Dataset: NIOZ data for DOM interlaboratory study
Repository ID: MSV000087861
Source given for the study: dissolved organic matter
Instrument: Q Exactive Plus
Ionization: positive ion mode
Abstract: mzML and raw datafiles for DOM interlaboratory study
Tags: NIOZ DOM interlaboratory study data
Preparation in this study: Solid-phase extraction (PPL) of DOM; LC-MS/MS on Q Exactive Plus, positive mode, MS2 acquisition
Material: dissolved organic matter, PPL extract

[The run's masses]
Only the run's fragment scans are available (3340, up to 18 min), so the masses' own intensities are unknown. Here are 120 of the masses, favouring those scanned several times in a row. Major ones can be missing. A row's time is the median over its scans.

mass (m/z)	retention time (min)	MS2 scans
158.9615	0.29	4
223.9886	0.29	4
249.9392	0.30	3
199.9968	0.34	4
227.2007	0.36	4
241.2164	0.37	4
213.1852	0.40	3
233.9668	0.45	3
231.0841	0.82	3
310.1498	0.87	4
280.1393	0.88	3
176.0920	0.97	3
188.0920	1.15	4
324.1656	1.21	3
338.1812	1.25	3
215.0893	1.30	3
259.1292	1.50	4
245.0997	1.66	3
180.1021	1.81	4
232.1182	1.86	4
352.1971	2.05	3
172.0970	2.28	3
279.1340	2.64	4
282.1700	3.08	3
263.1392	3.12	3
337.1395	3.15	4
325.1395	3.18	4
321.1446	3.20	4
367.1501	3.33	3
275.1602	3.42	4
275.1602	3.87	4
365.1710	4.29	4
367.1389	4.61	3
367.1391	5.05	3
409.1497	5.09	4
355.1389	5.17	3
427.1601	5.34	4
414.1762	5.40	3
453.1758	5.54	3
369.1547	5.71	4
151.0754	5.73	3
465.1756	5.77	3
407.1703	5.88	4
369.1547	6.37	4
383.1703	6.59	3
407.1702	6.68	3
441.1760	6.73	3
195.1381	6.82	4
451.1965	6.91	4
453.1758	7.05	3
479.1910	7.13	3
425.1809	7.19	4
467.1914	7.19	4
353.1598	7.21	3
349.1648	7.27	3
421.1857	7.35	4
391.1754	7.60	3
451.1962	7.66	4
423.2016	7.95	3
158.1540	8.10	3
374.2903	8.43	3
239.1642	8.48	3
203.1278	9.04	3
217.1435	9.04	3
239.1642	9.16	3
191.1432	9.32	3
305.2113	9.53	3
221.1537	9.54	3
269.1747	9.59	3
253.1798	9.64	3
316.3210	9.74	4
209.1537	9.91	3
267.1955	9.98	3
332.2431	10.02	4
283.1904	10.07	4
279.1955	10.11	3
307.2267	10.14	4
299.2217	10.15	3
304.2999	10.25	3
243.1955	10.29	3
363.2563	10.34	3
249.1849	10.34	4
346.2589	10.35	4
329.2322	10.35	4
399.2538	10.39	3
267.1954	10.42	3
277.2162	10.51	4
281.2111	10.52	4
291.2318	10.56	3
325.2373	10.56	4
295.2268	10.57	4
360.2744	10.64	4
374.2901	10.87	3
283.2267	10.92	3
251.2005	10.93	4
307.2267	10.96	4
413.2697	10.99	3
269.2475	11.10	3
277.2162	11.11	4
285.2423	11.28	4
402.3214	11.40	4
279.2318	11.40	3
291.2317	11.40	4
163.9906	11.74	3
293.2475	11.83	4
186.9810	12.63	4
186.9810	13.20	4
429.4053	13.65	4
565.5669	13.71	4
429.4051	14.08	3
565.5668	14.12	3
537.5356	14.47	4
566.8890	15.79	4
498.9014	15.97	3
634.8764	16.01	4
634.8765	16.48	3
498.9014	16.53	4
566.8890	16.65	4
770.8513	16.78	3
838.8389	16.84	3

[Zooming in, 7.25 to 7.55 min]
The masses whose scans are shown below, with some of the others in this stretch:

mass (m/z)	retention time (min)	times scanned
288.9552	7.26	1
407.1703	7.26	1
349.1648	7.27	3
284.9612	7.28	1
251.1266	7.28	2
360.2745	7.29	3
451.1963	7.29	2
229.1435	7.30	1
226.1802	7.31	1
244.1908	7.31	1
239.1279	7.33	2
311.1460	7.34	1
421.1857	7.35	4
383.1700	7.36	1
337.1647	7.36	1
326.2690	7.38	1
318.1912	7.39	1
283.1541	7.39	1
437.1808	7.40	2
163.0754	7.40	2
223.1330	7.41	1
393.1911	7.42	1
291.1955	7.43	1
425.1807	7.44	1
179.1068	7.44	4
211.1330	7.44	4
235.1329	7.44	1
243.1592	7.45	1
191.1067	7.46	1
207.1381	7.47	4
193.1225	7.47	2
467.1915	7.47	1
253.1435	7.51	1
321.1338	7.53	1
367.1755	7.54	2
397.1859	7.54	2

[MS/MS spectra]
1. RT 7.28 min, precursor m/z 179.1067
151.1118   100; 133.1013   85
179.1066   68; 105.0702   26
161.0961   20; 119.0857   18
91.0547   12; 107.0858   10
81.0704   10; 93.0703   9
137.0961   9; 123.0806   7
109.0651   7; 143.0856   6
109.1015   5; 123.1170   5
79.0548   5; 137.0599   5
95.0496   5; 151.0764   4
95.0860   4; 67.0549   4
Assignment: Ion formula C11H15O2+; adduct and structure open.
Peak formulas, by exact mass:
  m/z 67.0549 C5H7+
  m/z 79.0548 C6H7+
  m/z 81.0704 C6H9+ loss of C5H6O2
  m/z 91.0547 C7H7+ loss of C4H8O2
  m/z 93.0703 C7H9+ loss of C4H6O2
  m/z 95.0496 C6H7O+ loss of C5H8O
  m/z 95.0860 C7H11+ loss of C4H4O2
  m/z 105.0702 C8H9+ loss of C3H6O2
  m/z 107.0858 C8H11+ loss of C3H4O2
  m/z 109.0651 C7H9O+ loss of C4H6O
  m/z 109.1015 C8H13+ loss of C3H2O2
  m/z 119.0857 C9H11+ loss of C2H4O2
  m/z 123.0806 C8H11O+ loss of C3H4O
  m/z 123.1170 C9H15+ loss of C2O2
  m/z 133.1013 C10H13+ loss of CH2O2
  m/z 137.0599 C8H9O2+ loss of C3H6
  m/z 137.0961 C9H13O+ loss of C2H2O
  m/z 143.0856 C11H11+ loss of 2 H2O
  m/z 151.0764 C9H11O2+ loss of C2H4
  m/z 151.1118 C10H15O+ loss of CO
  m/z 161.0961 C11H13O+ loss of H2O
  m/z 179.1066 C11H15O2+ (precursor)

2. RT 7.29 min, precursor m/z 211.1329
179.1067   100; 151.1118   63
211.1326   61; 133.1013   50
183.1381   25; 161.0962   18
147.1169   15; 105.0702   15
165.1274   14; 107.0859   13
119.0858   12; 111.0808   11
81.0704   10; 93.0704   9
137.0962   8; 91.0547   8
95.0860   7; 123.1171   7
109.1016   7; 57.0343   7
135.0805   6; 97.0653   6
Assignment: Ion formula C12H19O3+; adduct and structure open.
Peak formulas, by exact mass:
  m/z 57.0343 C3H5O+
  m/z 81.0704 C6H9+
  m/z 91.0547 C7H7+
  m/z 93.0704 C7H9+
  m/z 95.0860 C7H11+
  m/z 97.0653 C6H9O+
  m/z 105.0702 C8H9+
  m/z 107.0859 C8H11+
  m/z 109.1016 C8H13+
  m/z 111.0808 C7H11O+
  m/z 119.0858 C9H11+ loss of C3H8O3
  m/z 123.1171 C9H15+ loss of C3H4O3
  m/z 133.1013 C10H13+ loss of C2H6O3
  m/z 135.0805 C9H11O+ loss of C3H8O2
  m/z 137.0962 C9H13O+ loss of C3H6O2
  m/z 147.1169 C11H15+ loss of CH2O2 + H2O
  m/z 151.1118 C10H15O+ loss of C2H4O2
  m/z 161.0962 C11H13O+
  m/z 165.1274 C11H17O+ loss of CH2O2
  m/z 179.1067 C11H15O2+ loss of CH4O
  m/z 183.1381 C11H19O2+ loss of CO
  m/z 211.1326 C12H19O3+ (precursor)

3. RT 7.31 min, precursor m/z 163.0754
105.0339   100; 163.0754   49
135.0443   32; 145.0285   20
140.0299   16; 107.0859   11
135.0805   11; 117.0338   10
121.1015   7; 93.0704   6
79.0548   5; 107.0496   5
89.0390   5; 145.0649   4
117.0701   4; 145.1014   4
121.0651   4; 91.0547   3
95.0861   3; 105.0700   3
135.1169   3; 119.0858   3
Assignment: Ion formula C10H11O2+; adduct and structure open.
Peak formulas, by exact mass:
  m/z 79.0548 C6H7+ loss of C4H4O2
  m/z 89.0390 C7H5+ loss of C3H6O2
  m/z 93.0704 C7H9+ loss of C3H2O2
  m/z 105.0339 C7H5O+ loss of C3H6O
  m/z 107.0496 C7H7O+ loss of C3H4O
  m/z 107.0859 C8H11+ loss of C2O2
  m/z 117.0338 C8H5O+ loss of C2H6O
  m/z 117.0701 C9H9+ loss of CH2O2
  m/z 135.0443 C8H7O2+ loss of C2H4
  m/z 135.0805 C9H11O+ loss of CO
  m/z 145.0649 C10H9O+ loss of H2O
  m/z 163.0754 C10H11O2+ (precursor)

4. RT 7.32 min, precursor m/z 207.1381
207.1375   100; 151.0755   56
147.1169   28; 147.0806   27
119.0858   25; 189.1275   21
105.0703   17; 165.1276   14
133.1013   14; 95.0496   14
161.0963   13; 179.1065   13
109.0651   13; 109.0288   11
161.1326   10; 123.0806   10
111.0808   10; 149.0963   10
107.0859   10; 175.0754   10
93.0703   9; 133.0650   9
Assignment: Ion formula C13H19O2+; adduct and structure open.
Peak formulas, by exact mass:
  m/z 93.0703 C7H9+
  m/z 95.0496 C6H7O+
  m/z 105.0703 C8H9+
  m/z 107.0859 C8H11+
  m/z 109.0288 C6H5O2+ loss of C7H14
  m/z 109.0651 C7H9O+ loss of C6H10O
  m/z 111.0808 C7H11O+ loss of C6H8O
  m/z 119.0858 C9H11+ loss of C4H8O2
  m/z 123.0806 C8H11O+ loss of C5H8O
  m/z 133.0650 C9H9O+ loss of C4H10O
  m/z 133.1013 C10H13+ loss of C3H6O2
  m/z 147.0806 C10H11O+ loss of C3H8O
  m/z 147.1169 C11H15+ loss of C2H4O2
  m/z 149.0963 C10H13O+ loss of C3H6O
  m/z 151.0755 C9H11O2+ loss of C4H8
  m/z 161.0963 C11H13O+ loss of C2H6O
  m/z 161.1326 C12H17+ loss of CH2O2
  m/z 165.1276 C11H17O+ loss of C2H2O
  m/z 179.1065 C11H15O2+ loss of C2H4
  m/z 189.1275 C13H17O+ loss of H2O
  m/z 207.1375 C13H19O2+ (precursor)

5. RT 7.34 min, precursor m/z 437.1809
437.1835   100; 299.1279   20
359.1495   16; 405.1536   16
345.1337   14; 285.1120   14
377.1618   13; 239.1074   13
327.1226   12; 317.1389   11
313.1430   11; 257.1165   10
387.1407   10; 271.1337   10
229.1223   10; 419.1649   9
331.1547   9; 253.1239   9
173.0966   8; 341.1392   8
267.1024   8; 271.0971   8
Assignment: Ion formula C22H29O9+; adduct and structure open.
Peak formulas, by exact mass:
  m/z 173.0966 C12H13O+
  m/z 229.1223 C15H17O2+
  m/z 239.1074 C16H15O2+
  m/z 253.1239 C17H17O2+
  m/z 271.0971 C16H15O4+
  m/z 271.1337 C17H19O3+
  m/z 285.1120 C17H17O4+
  m/z 299.1279 C18H19O4+
  m/z 317.1389 C18H21O5+
  m/z 331.1547 C19H23O5+
  m/z 341.1392 C20H21O5+
  m/z 345.1337 C19H21O6+ loss of C3H8O3
  m/z 359.1495 C20H23O6+ loss of C2H6O3
  m/z 377.1618 C20H25O7+ loss of C2H4O2
  m/z 437.1835 C22H29O9+ (precursor)

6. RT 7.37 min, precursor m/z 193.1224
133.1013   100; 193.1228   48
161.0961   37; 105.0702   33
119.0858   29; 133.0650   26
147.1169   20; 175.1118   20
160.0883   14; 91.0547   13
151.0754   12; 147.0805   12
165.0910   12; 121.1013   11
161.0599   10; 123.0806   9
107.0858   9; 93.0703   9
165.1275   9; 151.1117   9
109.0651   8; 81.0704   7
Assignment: Ion formula C12H17O2+; adduct and structure open.
Peak formulas, by exact mass:
  m/z 81.0704 C6H9+
  m/z 91.0547 C7H7+
  m/z 93.0703 C7H9+
  m/z 105.0702 C8H9+ loss of C4H8O2
  m/z 107.0858 C8H11+ loss of C4H6O2
  m/z 109.0651 C7H9O+ loss of C5H8O
  m/z 119.0858 C9H11+ loss of C3H6O2
  m/z 121.1013 C9H13+ loss of C3H4O2
  m/z 123.0806 C8H11O+ loss of C4H6O
  m/z 133.0650 C9H9O+ loss of C3H8O
  m/z 133.1013 C10H13+ loss of C2H4O2
  m/z 147.0805 C10H11O+ loss of C2H6O
  m/z 147.1169 C11H15+ loss of CH2O2
  m/z 151.0754 C9H11O2+ loss of C3H6
  m/z 151.1117 C10H15O+ loss of C2H2O
  m/z 160.0883 C11H12O+•
  m/z 161.0961 C11H13O+ loss of CH4O
  m/z 165.0910 C10H13O2+ loss of C2H4
  m/z 165.1275 C11H17O+ loss of CO
  m/z 175.1118 C12H15O+ loss of H2O
  m/z 193.1228 C12H17O2+ (precursor)

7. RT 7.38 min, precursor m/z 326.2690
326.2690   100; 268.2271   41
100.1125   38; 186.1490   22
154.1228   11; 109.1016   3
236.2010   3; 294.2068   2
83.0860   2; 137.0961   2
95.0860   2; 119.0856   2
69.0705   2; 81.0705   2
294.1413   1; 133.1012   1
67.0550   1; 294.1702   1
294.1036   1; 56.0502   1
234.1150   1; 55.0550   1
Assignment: Ion formula C19H36NO3+; adduct and structure open.
Peak formulas, by exact mass:
  m/z 69.0705 C5H9+
  m/z 81.0705 C6H9+
  m/z 83.0860 C6H11+
  m/z 95.0860 C7H11+
  m/z 100.1125 C6H14N+
  m/z 109.1016 C8H13+
  m/z 119.0856 C9H11+
  m/z 137.0961 C9H13O+
  m/z 154.1228 C9H16NO+
  m/z 186.1490 C10H20NO2+
  m/z 236.2010 C15H26NO+ loss of C4H10O2
  m/z 268.2271 C16H30NO2+ loss of C3H6O
  m/z 326.2690 C19H36NO3+ (precursor)

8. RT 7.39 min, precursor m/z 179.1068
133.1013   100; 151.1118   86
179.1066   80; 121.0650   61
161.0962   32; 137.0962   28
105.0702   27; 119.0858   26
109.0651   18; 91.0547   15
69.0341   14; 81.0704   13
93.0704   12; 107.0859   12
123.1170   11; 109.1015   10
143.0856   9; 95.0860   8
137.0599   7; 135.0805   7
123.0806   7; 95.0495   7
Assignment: Ion formula C11H15O2+; adduct and structure open.
Peak formulas, by exact mass:
  m/z 69.0341 C4H5O+
  m/z 81.0704 C6H9+ loss of C5H6O2
  m/z 91.0547 C7H7+ loss of C4H8O2
  m/z 93.0704 C7H9+ loss of C4H6O2
  m/z 95.0495 C6H7O+ loss of C5H8O
  m/z 95.0860 C7H11+ loss of C4H4O2
  m/z 105.0702 C8H9+ loss of C3H6O2
  m/z 107.0859 C8H11+ loss of C3H4O2
  m/z 109.0651 C7H9O+ loss of C4H6O
  m/z 109.1015 C8H13+ loss of C3H2O2
  m/z 119.0858 C9H11+ loss of C2H4O2
  m/z 121.0650 C8H9O+ loss of C3H6O
  m/z 123.0806 C8H11O+ loss of C3H4O
  m/z 123.1170 C9H15+ loss of C2O2
  m/z 133.1013 C10H13+ loss of CH2O2
  m/z 135.0805 C9H11O+ loss of C2H4O
  m/z 137.0599 C8H9O2+ loss of C3H6
  m/z 137.0962 C9H13O+ loss of C2H2O
  m/z 143.0856 C11H11+ loss of 2 H2O
  m/z 151.1118 C10H15O+ loss of CO
  m/z 161.0962 C11H13O+ loss of H2O
  m/z 179.1066 C11H15O2+ (precursor)

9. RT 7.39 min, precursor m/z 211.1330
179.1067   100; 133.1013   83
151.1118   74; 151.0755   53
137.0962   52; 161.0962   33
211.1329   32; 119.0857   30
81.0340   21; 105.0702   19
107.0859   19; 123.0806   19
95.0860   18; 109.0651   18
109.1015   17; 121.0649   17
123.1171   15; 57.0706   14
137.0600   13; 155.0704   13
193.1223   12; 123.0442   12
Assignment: Ion formula C12H19O3+; adduct and structure open.
Peak formulas, by exact mass:
  m/z 57.0706 C4H9+
  m/z 81.0340 C5H5O+
  m/z 95.0860 C7H11+
  m/z 105.0702 C8H9+
  m/z 107.0859 C8H11+
  m/z 109.0651 C7H9O+
  m/z 109.1015 C8H13+
  m/z 119.0857 C9H11+ loss of C3H8O3
  m/z 121.0649 C8H9O+ loss of C4H10O2
  m/z 123.0442 C7H7O2+ loss of C5H12O
  m/z 123.0806 C8H11O+ loss of C4H8O2
  m/z 123.1171 C9H15+ loss of C3H4O3
  m/z 133.1013 C10H13+ loss of C2H6O3
  m/z 137.0600 C8H9O2+ loss of C4H10O
  m/z 137.0962 C9H13O+ loss of C3H6O2
  m/z 151.0755 C9H11O2+ loss of C3H8O
  m/z 151.1118 C10H15O+ loss of C2H4O2
  m/z 155.0704 C8H11O3+ loss of C4H8
  m/z 161.0962 C11H13O+
  m/z 179.1067 C11H15O2+ loss of CH4O
  m/z 193.1223 C12H17O2+ loss of H2O
  m/z 211.1329 C12H19O3+ (precursor)

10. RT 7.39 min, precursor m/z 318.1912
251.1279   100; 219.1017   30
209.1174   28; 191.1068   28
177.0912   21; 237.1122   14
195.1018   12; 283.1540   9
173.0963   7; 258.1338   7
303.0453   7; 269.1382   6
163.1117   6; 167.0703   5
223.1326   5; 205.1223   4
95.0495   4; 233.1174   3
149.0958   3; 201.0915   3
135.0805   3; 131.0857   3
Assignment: Likely formula C15H24O6 ([M+NH4]+, ion C15H28NO6+).
Peak formulas, by exact mass:
  m/z 163.1117 C11H15O+
  m/z 167.0703 C9H11O3+
  m/z 173.0963 C12H13O+
  m/z 191.1068 C12H15O2+
  m/z 205.1223 C13H17O2+
  m/z 209.1174 C12H17O3+
  m/z 219.1017 C13H15O3+
  m/z 223.1326 C13H19O3+
  m/z 237.1122 C13H17O4+
  m/z 251.1279 C14H19O4+
  m/z 258.1338 C12H20NO5+ loss of C3H8O
  m/z 269.1382 C14H21O5+
  m/z 283.1540 C15H23O5+ loss of H2O + NH3

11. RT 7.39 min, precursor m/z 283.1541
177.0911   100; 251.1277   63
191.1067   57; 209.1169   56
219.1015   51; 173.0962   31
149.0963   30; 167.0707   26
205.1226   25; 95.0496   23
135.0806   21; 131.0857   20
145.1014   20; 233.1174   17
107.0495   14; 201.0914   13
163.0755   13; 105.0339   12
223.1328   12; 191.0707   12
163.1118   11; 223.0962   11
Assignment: Appears at about the same time as scan 10, and together they fit one molecule, C15H24O6, as [M+NH4]+ there and [M+H-H2O]+ here. So this ion is probably C15H23O5+.
Peak formulas, by exact mass:
  m/z 95.0496 C6H7O+
  m/z 105.0339 C7H5O+
  m/z 107.0495 C7H7O+
  m/z 131.0857 C10H11+
  m/z 135.0806 C9H11O+
  m/z 145.1014 C11H13+
  m/z 149.0963 C10H13O+
  m/z 163.0755 C10H11O2+
  m/z 163.1118 C11H15O+
  m/z 167.0707 C9H11O3+
  m/z 173.0962 C12H13O+
  m/z 177.0911 C11H13O2+
  m/z 191.1067 C12H15O2+ loss of C3H8O3
  m/z 201.0914 C13H13O2+
  m/z 205.1226 C13H17O2+ loss of C2H6O3
  m/z 209.1169 C12H17O3+ loss of C3H6O2
  m/z 219.1015 C13H15O3+
  m/z 223.0962 C12H15O4+ loss of C3H8O
  m/z 223.1328 C13H19O3+ loss of C2H4O2
  m/z 233.1174 C14H17O3+
  m/z 251.1277 C14H19O4+ loss of CH4O

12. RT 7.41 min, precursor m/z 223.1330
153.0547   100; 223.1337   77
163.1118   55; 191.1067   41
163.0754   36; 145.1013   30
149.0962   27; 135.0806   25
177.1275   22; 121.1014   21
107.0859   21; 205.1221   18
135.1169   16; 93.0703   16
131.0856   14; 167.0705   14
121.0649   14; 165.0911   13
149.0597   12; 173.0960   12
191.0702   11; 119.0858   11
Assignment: Ion formula C13H19O3+; adduct and structure open. May be an in-source fragment.
Peak formulas, by exact mass:
  m/z 93.0703 C7H9+
  m/z 107.0859 C8H11+
  m/z 119.0858 C9H11+
  m/z 121.0649 C8H9O+
  m/z 121.1014 C9H13+
  m/z 131.0856 C10H11+ loss of C3H8O3
  m/z 135.0806 C9H11O+ loss of C4H8O2
  m/z 135.1169 C10H15+ loss of C3H4O3
  m/z 145.1013 C11H13+ loss of C2H6O3
  m/z 149.0597 C9H9O2+ loss of C4H10O
  m/z 149.0962 C10H13O+ loss of C3H6O2
  m/z 153.0547 C8H9O3+ loss of C5H10
  m/z 163.0754 C10H11O2+ loss of C3H8O
  m/z 163.1118 C11H15O+ loss of C2H4O2
  m/z 165.0911 C10H13O2+ loss of C3H6O
  m/z 167.0705 C9H11O3+ loss of C4H8
  m/z 173.0960 C12H13O+
  m/z 177.1275 C12H17O+ loss of CH2O2
  m/z 191.1067 C12H15O2+ loss of CH4O
  m/z 205.1221 C13H17O2+ loss of H2O
  m/z 223.1337 C13H19O3+ (precursor)

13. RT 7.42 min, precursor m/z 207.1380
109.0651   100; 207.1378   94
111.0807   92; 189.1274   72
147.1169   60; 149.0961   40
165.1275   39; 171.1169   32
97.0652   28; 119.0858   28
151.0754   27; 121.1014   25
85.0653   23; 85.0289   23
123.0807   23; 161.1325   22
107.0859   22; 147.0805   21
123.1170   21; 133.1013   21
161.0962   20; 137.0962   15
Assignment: Ion formula C13H19O2+; adduct and structure open.
Peak formulas, by exact mass:
  m/z 85.0289 C4H5O2+
  m/z 85.0653 C5H9O+
  m/z 97.0652 C6H9O+
  m/z 107.0859 C8H11+
  m/z 109.0651 C7H9O+ loss of C6H10O
  m/z 111.0807 C7H11O+ loss of C6H8O
  m/z 119.0858 C9H11+ loss of C4H8O2
  m/z 121.1014 C9H13+ loss of C4H6O2
  m/z 123.0807 C8H11O+ loss of C5H8O
  m/z 123.1170 C9H15+ loss of C4H4O2
  m/z 133.1013 C10H13+ loss of C3H6O2
  m/z 137.0962 C9H13O+ loss of C4H6O
  m/z 147.0805 C10H11O+ loss of C3H8O
  m/z 147.1169 C11H15+ loss of C2H4O2
  m/z 149.0961 C10H13O+ loss of C3H6O
  m/z 151.0754 C9H11O2+ loss of C4H8
  m/z 161.0962 C11H13O+ loss of C2H6O
  m/z 161.1325 C12H17+ loss of CH2O2
  m/z 165.1275 C11H17O+ loss of C2H2O
  m/z 171.1169 C13H15+ loss of 2 H2O
  m/z 189.1274 C13H17O+ loss of H2O
  m/z 207.1378 C13H19O2+ (precursor)

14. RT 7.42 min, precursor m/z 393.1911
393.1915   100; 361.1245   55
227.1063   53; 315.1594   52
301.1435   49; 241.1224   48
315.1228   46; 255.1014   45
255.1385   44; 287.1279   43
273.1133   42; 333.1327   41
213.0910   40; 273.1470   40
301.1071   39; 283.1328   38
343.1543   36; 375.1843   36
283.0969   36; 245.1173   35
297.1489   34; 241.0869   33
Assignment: Likely formula C21H28O7 ([M+H]+, ion C21H29O7+).
Peak formulas, by exact mass:
  m/z 213.0910 C14H13O2+
  m/z 241.1224 C16H17O2+
  m/z 245.1173 C15H17O3+
  m/z 255.1385 C17H19O2+
  m/z 273.1133 C16H17O4+
  m/z 283.1328 C18H19O3+
  m/z 287.1279 C17H19O4+
  m/z 297.1489 C19H21O3+
  m/z 301.1435 C18H21O4+ loss of C3H8O3
  m/z 315.1228 C18H19O5+
  m/z 315.1594 C19H23O4+ loss of C2H6O3
  m/z 343.1543 C20H23O5+
  m/z 393.1915 C21H29O7+ (precursor)

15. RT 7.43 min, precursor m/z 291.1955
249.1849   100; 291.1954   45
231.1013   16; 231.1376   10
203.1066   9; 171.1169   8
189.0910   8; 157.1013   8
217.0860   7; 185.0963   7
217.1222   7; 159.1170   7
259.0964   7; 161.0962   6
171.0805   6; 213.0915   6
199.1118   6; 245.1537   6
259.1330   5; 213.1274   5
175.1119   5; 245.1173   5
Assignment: Ion formula C18H27O3+; adduct and structure open.
Peak formulas, by exact mass:
  m/z 157.1013 C12H13+
  m/z 159.1170 C12H15+
  m/z 161.0962 C11H13O+
  m/z 171.1169 C13H15+
  m/z 175.1119 C12H15O+
  m/z 189.0910 C12H13O2+
  m/z 203.1066 C13H15O2+ loss of C5H12O
  m/z 213.1274 C15H17O+
  m/z 217.1222 C14H17O2+ loss of C4H10O
  m/z 231.1376 C15H19O2+ loss of C3H8O
  m/z 245.1537 C16H21O2+ loss of C2H6O
  m/z 249.1849 C16H25O2+ loss of C2H2O
  m/z 291.1954 C18H27O3+ (precursor)

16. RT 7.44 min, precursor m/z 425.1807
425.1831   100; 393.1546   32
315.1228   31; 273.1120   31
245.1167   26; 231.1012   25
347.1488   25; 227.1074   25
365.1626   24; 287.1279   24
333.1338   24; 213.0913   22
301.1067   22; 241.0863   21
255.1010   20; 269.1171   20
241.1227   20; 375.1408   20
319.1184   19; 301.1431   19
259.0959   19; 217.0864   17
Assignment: Ion formula C21H29O9+; adduct and structure open.
Peak formulas, by exact mass:
  m/z 213.0913 C14H13O2+
  m/z 217.0864 C13H13O3+
  m/z 227.1074 C15H15O2+
  m/z 241.1227 C16H17O2+
  m/z 273.1120 C16H17O4+
  m/z 287.1279 C17H19O4+
  m/z 315.1228 C18H19O5+
  m/z 319.1184 C17H19O6+
  m/z 333.1338 C18H21O6+ loss of C3H8O3
  m/z 347.1488 C19H23O6+ loss of C2H6O3
  m/z 393.1546 C20H25O8+ loss of CH4O
  m/z 425.1831 C21H29O9+ (precursor)

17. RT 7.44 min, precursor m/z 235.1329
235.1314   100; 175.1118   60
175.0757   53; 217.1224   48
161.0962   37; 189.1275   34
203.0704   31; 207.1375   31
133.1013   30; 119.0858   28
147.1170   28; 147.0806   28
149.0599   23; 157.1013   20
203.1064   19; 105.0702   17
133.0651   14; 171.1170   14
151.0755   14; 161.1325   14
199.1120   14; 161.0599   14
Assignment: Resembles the [M+H]+ spectrum of Terrecyclic Acid (C=C1C(=O)CC2C3CCC(C(=O)O)C12CC3(C)C, m/z 249.1485); the precursor differs by -CH2. Ion C14H19O3+, neutral C14H18O3. Treat the relationship as a lead only.
Peak formulas, by exact mass:
  m/z 105.0702 C8H9+
  m/z 119.0858 C9H11+
  m/z 133.0651 C9H9O+
  m/z 133.1013 C10H13+
  m/z 147.0806 C10H11O+ loss of C4H8O2
  m/z 147.1170 C11H15+ loss of C3H4O3
  m/z 151.0755 C9H11O2+ loss of C5H8O
  m/z 157.1013 C12H13+ loss of C2H6O3
  m/z 161.0599 C10H9O2+ loss of C4H10O
  m/z 161.0962 C11H13O+ loss of C3H6O2
  m/z 161.1325 C12H17+ loss of C2H2O3
  m/z 171.1170 C13H15+ loss of CH2O2 + H2O
  m/z 175.0757 C11H11O2+ loss of C3H8O
  m/z 175.1118 C12H15O+ loss of C2H4O2
  m/z 189.1275 C13H17O+ loss of CH2O2
  m/z 199.1120 C14H15O+ loss of 2 H2O
  m/z 217.1224 C14H17O2+ loss of H2O
  m/z 235.1314 C14H19O3+ (precursor)

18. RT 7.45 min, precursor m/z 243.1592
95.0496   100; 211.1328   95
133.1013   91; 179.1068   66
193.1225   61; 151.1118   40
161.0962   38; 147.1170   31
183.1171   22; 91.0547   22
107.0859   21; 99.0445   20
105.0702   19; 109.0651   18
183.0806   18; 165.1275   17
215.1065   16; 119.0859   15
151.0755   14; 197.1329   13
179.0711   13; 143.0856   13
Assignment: Likely formula C13H22O4 ([M+H]+, ion C13H23O4+).
Possible structures for C13H22O4 [M+H]+ (probability):
  methyl 8,11-dioxododecanoate, COC(=O)CCCCCCC(=O)CCC(C)=O: 0.11
  not listed: 0.89
Peak formulas, by exact mass:
  m/z 91.0547 C7H7+
  m/z 95.0496 C6H7O+
  m/z 99.0445 C5H7O2+
  m/z 105.0702 C8H9+
  m/z 107.0859 C8H11+
  m/z 109.0651 C7H9O+
  m/z 119.0859 C9H11+
  m/z 133.1013 C10H13+
  m/z 143.0856 C11H11+
  m/z 147.1170 C11H15+
  m/z 151.1118 C10H15O+ loss of C3H8O3
  m/z 161.0962 C11H13O+
  m/z 165.1275 C11H17O+ loss of C2H6O3
  m/z 179.1068 C11H15O2+
  m/z 193.1225 C12H17O2+
  m/z 211.1328 C12H19O3+ loss of CH4O

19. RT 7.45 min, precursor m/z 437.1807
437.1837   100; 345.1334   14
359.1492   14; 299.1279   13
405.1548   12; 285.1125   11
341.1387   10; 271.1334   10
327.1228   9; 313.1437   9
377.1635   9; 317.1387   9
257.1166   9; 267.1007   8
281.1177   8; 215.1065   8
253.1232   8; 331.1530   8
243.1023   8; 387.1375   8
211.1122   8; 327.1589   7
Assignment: Ion formula C22H29O9+; adduct and structure open.
Peak formulas, by exact mass:
  m/z 211.1122 C15H15O+
  m/z 215.1065 C14H15O2+
  m/z 243.1023 C15H15O3+
  m/z 253.1232 C17H17O2+
  m/z 271.1334 C17H19O3+
  m/z 285.1125 C17H17O4+
  m/z 299.1279 C18H19O4+
  m/z 313.1437 C19H21O4+
  m/z 317.1387 C18H21O5+
  m/z 327.1228 C19H19O5+
  m/z 341.1387 C20H21O5+
  m/z 345.1334 C19H21O6+ loss of C3H8O3
  m/z 359.1492 C20H23O6+ loss of C2H6O3
  m/z 405.1548 C21H25O8+ loss of CH4O
  m/z 437.1837 C22H29O9+ (precursor)

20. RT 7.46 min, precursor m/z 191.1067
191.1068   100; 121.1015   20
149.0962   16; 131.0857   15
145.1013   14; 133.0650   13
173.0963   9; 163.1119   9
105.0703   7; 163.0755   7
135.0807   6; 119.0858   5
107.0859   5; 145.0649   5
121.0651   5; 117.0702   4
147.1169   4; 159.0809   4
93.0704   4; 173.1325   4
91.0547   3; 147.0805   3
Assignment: Ion formula C12H15O2+; adduct and structure open.
Peak formulas, by exact mass:
  m/z 91.0547 C7H7+
  m/z 93.0704 C7H9+ loss of C5H6O2
  m/z 105.0703 C8H9+ loss of C4H6O2
  m/z 107.0859 C8H11+ loss of C4H4O2
  m/z 117.0702 C9H9+ loss of C3H6O2
  m/z 119.0858 C9H11+ loss of C3H4O2
  m/z 121.0651 C8H9O+ loss of C4H6O
  m/z 121.1015 C9H13+ loss of C3H2O2
  m/z 131.0857 C10H11+ loss of C2H4O2
  m/z 133.0650 C9H9O+ loss of C3H6O
  m/z 135.0807 C9H11O+ loss of C3H4O
  m/z 145.0649 C10H9O+ loss of C2H6O
  m/z 145.1013 C11H13+ loss of CH2O2
  m/z 147.0805 C10H11O+ loss of C2H4O
  m/z 147.1169 C11H15+ loss of CO2
  m/z 149.0962 C10H13O+ loss of C2H2O
  m/z 159.0809 C11H11O+ loss of CH4O
  m/z 163.0755 C10H11O2+ loss of C2H4
  m/z 163.1119 C11H15O+ loss of CO
  m/z 173.0963 C12H13O+ loss of H2O
  m/z 191.1068 C12H15O2+ (precursor)

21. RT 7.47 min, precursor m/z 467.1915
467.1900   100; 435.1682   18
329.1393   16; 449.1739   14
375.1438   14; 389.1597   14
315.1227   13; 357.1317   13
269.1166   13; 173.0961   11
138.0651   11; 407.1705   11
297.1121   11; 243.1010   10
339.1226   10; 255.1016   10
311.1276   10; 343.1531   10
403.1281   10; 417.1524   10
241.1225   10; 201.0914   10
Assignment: Ion formula C23H31O10+; adduct and structure open.
Peak formulas, by exact mass:
  m/z 173.0961 C12H13O+
  m/z 201.0914 C13H13O2+
  m/z 241.1225 C16H17O2+
  m/z 255.1016 C16H15O3+
  m/z 315.1227 C18H19O5+
  m/z 329.1393 C19H21O5+
  m/z 375.1438 C20H23O7+ loss of C3H8O3
  m/z 389.1597 C21H25O7+ loss of C2H6O3
  m/z 407.1705 C21H27O8+ loss of C2H4O2
  m/z 467.1900 C23H31O10+ (precursor)

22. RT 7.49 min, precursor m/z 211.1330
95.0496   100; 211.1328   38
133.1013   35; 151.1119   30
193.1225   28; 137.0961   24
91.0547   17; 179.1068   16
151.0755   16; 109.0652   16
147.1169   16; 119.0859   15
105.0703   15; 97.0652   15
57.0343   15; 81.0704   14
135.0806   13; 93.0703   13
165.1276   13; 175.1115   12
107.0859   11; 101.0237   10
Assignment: Ion formula C12H19O3+; adduct and structure open.
Peak formulas, by exact mass:
  m/z 57.0343 C3H5O+
  m/z 81.0704 C6H9+
  m/z 91.0547 C7H7+
  m/z 93.0703 C7H9+
  m/z 95.0496 C6H7O+
  m/z 97.0652 C6H9O+
  m/z 101.0237 C4H5O3+
  m/z 105.0703 C8H9+
  m/z 107.0859 C8H11+
  m/z 109.0652 C7H9O+
  m/z 119.0859 C9H11+ loss of C3H8O3
  m/z 133.1013 C10H13+ loss of C2H6O3
  m/z 135.0806 C9H11O+ loss of C3H8O2
  m/z 137.0961 C9H13O+ loss of C3H6O2
  m/z 147.1169 C11H15+ loss of CH2O2 + H2O
  m/z 151.0755 C9H11O2+ loss of C3H8O
  m/z 151.1119 C10H15O+ loss of C2H4O2
  m/z 165.1276 C11H17O+ loss of CH2O2
  m/z 175.1115 C12H15O+ loss of 2 H2O
  m/z 179.1068 C11H15O2+ loss of CH4O
  m/z 193.1225 C12H17O2+ loss of H2O
  m/z 211.1328 C12H19O3+ (precursor)

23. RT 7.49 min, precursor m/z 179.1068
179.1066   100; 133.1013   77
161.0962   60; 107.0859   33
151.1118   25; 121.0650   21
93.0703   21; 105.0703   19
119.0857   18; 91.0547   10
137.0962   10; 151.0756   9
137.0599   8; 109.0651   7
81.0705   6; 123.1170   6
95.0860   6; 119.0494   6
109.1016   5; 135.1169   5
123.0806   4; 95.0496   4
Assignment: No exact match. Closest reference: Dihydrojasmonic Acid, CCCCCC1C(=O)CCC1CC(=O)O ([M+H-2H2O]+ 177.1274), shifted by +1.9793 (+O -CH2). Ion formula C11H15O2+. Treat the relationship as a lead only.
Peak formulas, by exact mass:
  m/z 81.0705 C6H9+ loss of C5H6O2
  m/z 91.0547 C7H7+ loss of C4H8O2
  m/z 93.0703 C7H9+ loss of C4H6O2
  m/z 95.0496 C6H7O+ loss of C5H8O
  m/z 95.0860 C7H11+ loss of C4H4O2
  m/z 105.0703 C8H9+ loss of C3H6O2
  m/z 107.0859 C8H11+ loss of C3H4O2
  m/z 109.0651 C7H9O+ loss of C4H6O
  m/z 109.1016 C8H13+ loss of C3H2O2
  m/z 119.0494 C8H7O+ loss of C3H8O
  m/z 119.0857 C9H11+ loss of C2H4O2
  m/z 121.0650 C8H9O+ loss of C3H6O
  m/z 123.0806 C8H11O+ loss of C3H4O
  m/z 133.1013 C10H13+ loss of CH2O2
  m/z 135.1169 C10H15+ loss of CO2
  m/z 137.0599 C8H9O2+ loss of C3H6
  m/z 137.0962 C9H13O+ loss of C2H2O
  m/z 151.0756 C9H11O2+ loss of C2H4
  m/z 151.1118 C10H15O+ loss of CO
  m/z 161.0962 C11H13O+ loss of H2O
  m/z 179.1066 C11H15O2+ (precursor)

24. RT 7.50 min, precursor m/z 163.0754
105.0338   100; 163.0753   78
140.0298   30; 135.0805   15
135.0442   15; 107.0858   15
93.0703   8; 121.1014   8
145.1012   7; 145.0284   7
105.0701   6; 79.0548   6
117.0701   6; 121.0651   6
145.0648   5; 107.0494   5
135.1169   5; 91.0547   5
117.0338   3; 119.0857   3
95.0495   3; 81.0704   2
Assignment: Ion formula C10H11O2+; adduct and structure open.
Peak formulas, by exact mass:
  m/z 79.0548 C6H7+ loss of C4H4O2
  m/z 91.0547 C7H7+ loss of C3H4O2
  m/z 93.0703 C7H9+ loss of C3H2O2
  m/z 105.0338 C7H5O+ loss of C3H6O
  m/z 105.0701 C8H9+ loss of C2H2O2
  m/z 107.0494 C7H7O+ loss of C3H4O
  m/z 107.0858 C8H11+ loss of C2O2
  m/z 117.0701 C9H9+ loss of CH2O2
  m/z 121.0651 C8H9O+ loss of C2H2O
  m/z 135.0442 C8H7O2+ loss of C2H4
  m/z 135.0805 C9H11O+ loss of CO
  m/z 145.0648 C10H9O+ loss of H2O
  m/z 163.0753 C10H11O2+ (precursor)

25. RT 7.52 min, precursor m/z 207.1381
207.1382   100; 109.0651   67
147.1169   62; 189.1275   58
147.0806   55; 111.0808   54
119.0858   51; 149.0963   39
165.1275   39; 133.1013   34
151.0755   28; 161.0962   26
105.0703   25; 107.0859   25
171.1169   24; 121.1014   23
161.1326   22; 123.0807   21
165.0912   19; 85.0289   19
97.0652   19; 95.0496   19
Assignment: Ion formula C13H19O2+; adduct and structure open.
Peak formulas, by exact mass:
  m/z 85.0289 C4H5O2+
  m/z 95.0496 C6H7O+
  m/z 97.0652 C6H9O+
  m/z 105.0703 C8H9+
  m/z 107.0859 C8H11+
  m/z 109.0651 C7H9O+ loss of C6H10O
  m/z 111.0808 C7H11O+ loss of C6H8O
  m/z 119.0858 C9H11+ loss of C4H8O2
  m/z 121.1014 C9H13+ loss of C4H6O2
  m/z 123.0807 C8H11O+ loss of C5H8O
  m/z 133.1013 C10H13+ loss of C3H6O2
  m/z 147.0806 C10H11O+ loss of C3H8O
  m/z 147.1169 C11H15+ loss of C2H4O2
  m/z 149.0963 C10H13O+ loss of C3H6O
  m/z 151.0755 C9H11O2+ loss of C4H8
  m/z 161.0962 C11H13O+ loss of C2H6O
  m/z 161.1326 C12H17+ loss of CH2O2
  m/z 165.0912 C10H13O2+ loss of C3H6
  m/z 165.1275 C11H17O+ loss of C2H2O
  m/z 171.1169 C13H15+ loss of 2 H2O
  m/z 189.1275 C13H17O+ loss of H2O
  m/z 207.1382 C13H19O2+ (precursor)

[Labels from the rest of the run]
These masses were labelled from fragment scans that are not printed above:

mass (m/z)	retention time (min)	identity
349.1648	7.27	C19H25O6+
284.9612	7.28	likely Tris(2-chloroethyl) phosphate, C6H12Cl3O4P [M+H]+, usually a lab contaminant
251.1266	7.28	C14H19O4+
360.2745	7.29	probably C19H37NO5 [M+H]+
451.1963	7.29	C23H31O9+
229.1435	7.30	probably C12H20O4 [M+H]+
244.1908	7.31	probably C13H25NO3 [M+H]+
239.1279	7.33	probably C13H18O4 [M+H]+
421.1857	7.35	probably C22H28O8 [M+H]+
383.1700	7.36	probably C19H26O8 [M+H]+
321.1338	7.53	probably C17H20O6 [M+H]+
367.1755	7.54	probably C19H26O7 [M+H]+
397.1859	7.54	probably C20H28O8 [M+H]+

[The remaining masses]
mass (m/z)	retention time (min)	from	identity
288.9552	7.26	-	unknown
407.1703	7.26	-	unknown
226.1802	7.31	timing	probably [M+H-H2O]+ of the molecule that gives 244.1908 (C13H25NO3)
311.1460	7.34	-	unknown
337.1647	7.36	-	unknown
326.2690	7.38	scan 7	C19H36NO3+
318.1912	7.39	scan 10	probably C15H24O6 [M+NH4]+
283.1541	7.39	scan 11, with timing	probably [M+H-H2O]+ of the molecule that gives 318.1912 (C15H24O6)
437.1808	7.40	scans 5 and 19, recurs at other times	C22H29O9+ (perhaps background, or a peak's tail)
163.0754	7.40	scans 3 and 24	C10H11O2+
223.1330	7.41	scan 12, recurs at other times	C13H19O3+ (perhaps background, or a peak's tail)
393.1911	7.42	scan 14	probably C21H28O7 [M+H]+
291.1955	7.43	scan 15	C18H27O3+
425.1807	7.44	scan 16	C21H29O9+
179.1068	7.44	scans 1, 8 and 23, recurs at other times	C11H15O2+ (perhaps background, or a peak's tail)
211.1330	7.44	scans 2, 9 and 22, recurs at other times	C12H19O3+ (perhaps background, or a peak's tail)
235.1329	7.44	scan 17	probably C14H18O3 [M+H]+
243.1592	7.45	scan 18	probably C13H22O4 [M+H]+
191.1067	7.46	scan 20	C12H15O2+
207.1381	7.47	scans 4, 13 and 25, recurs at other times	C13H19O2+ (perhaps background, or a peak's tail)
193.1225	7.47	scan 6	C12H17O2+
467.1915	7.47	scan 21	C23H31O10+
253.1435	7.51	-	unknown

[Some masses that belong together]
- At 7.31 min, 2 masses probably come from one molecule, C13H25NO3: 244.1908 [M+H]+ and 226.1802 [M+H-H2O]+.
- At 7.39 min, 2 masses probably come from one molecule, C15H24O6: 318.1912 [M+NH4]+ and 283.1541 [M+H-H2O]+.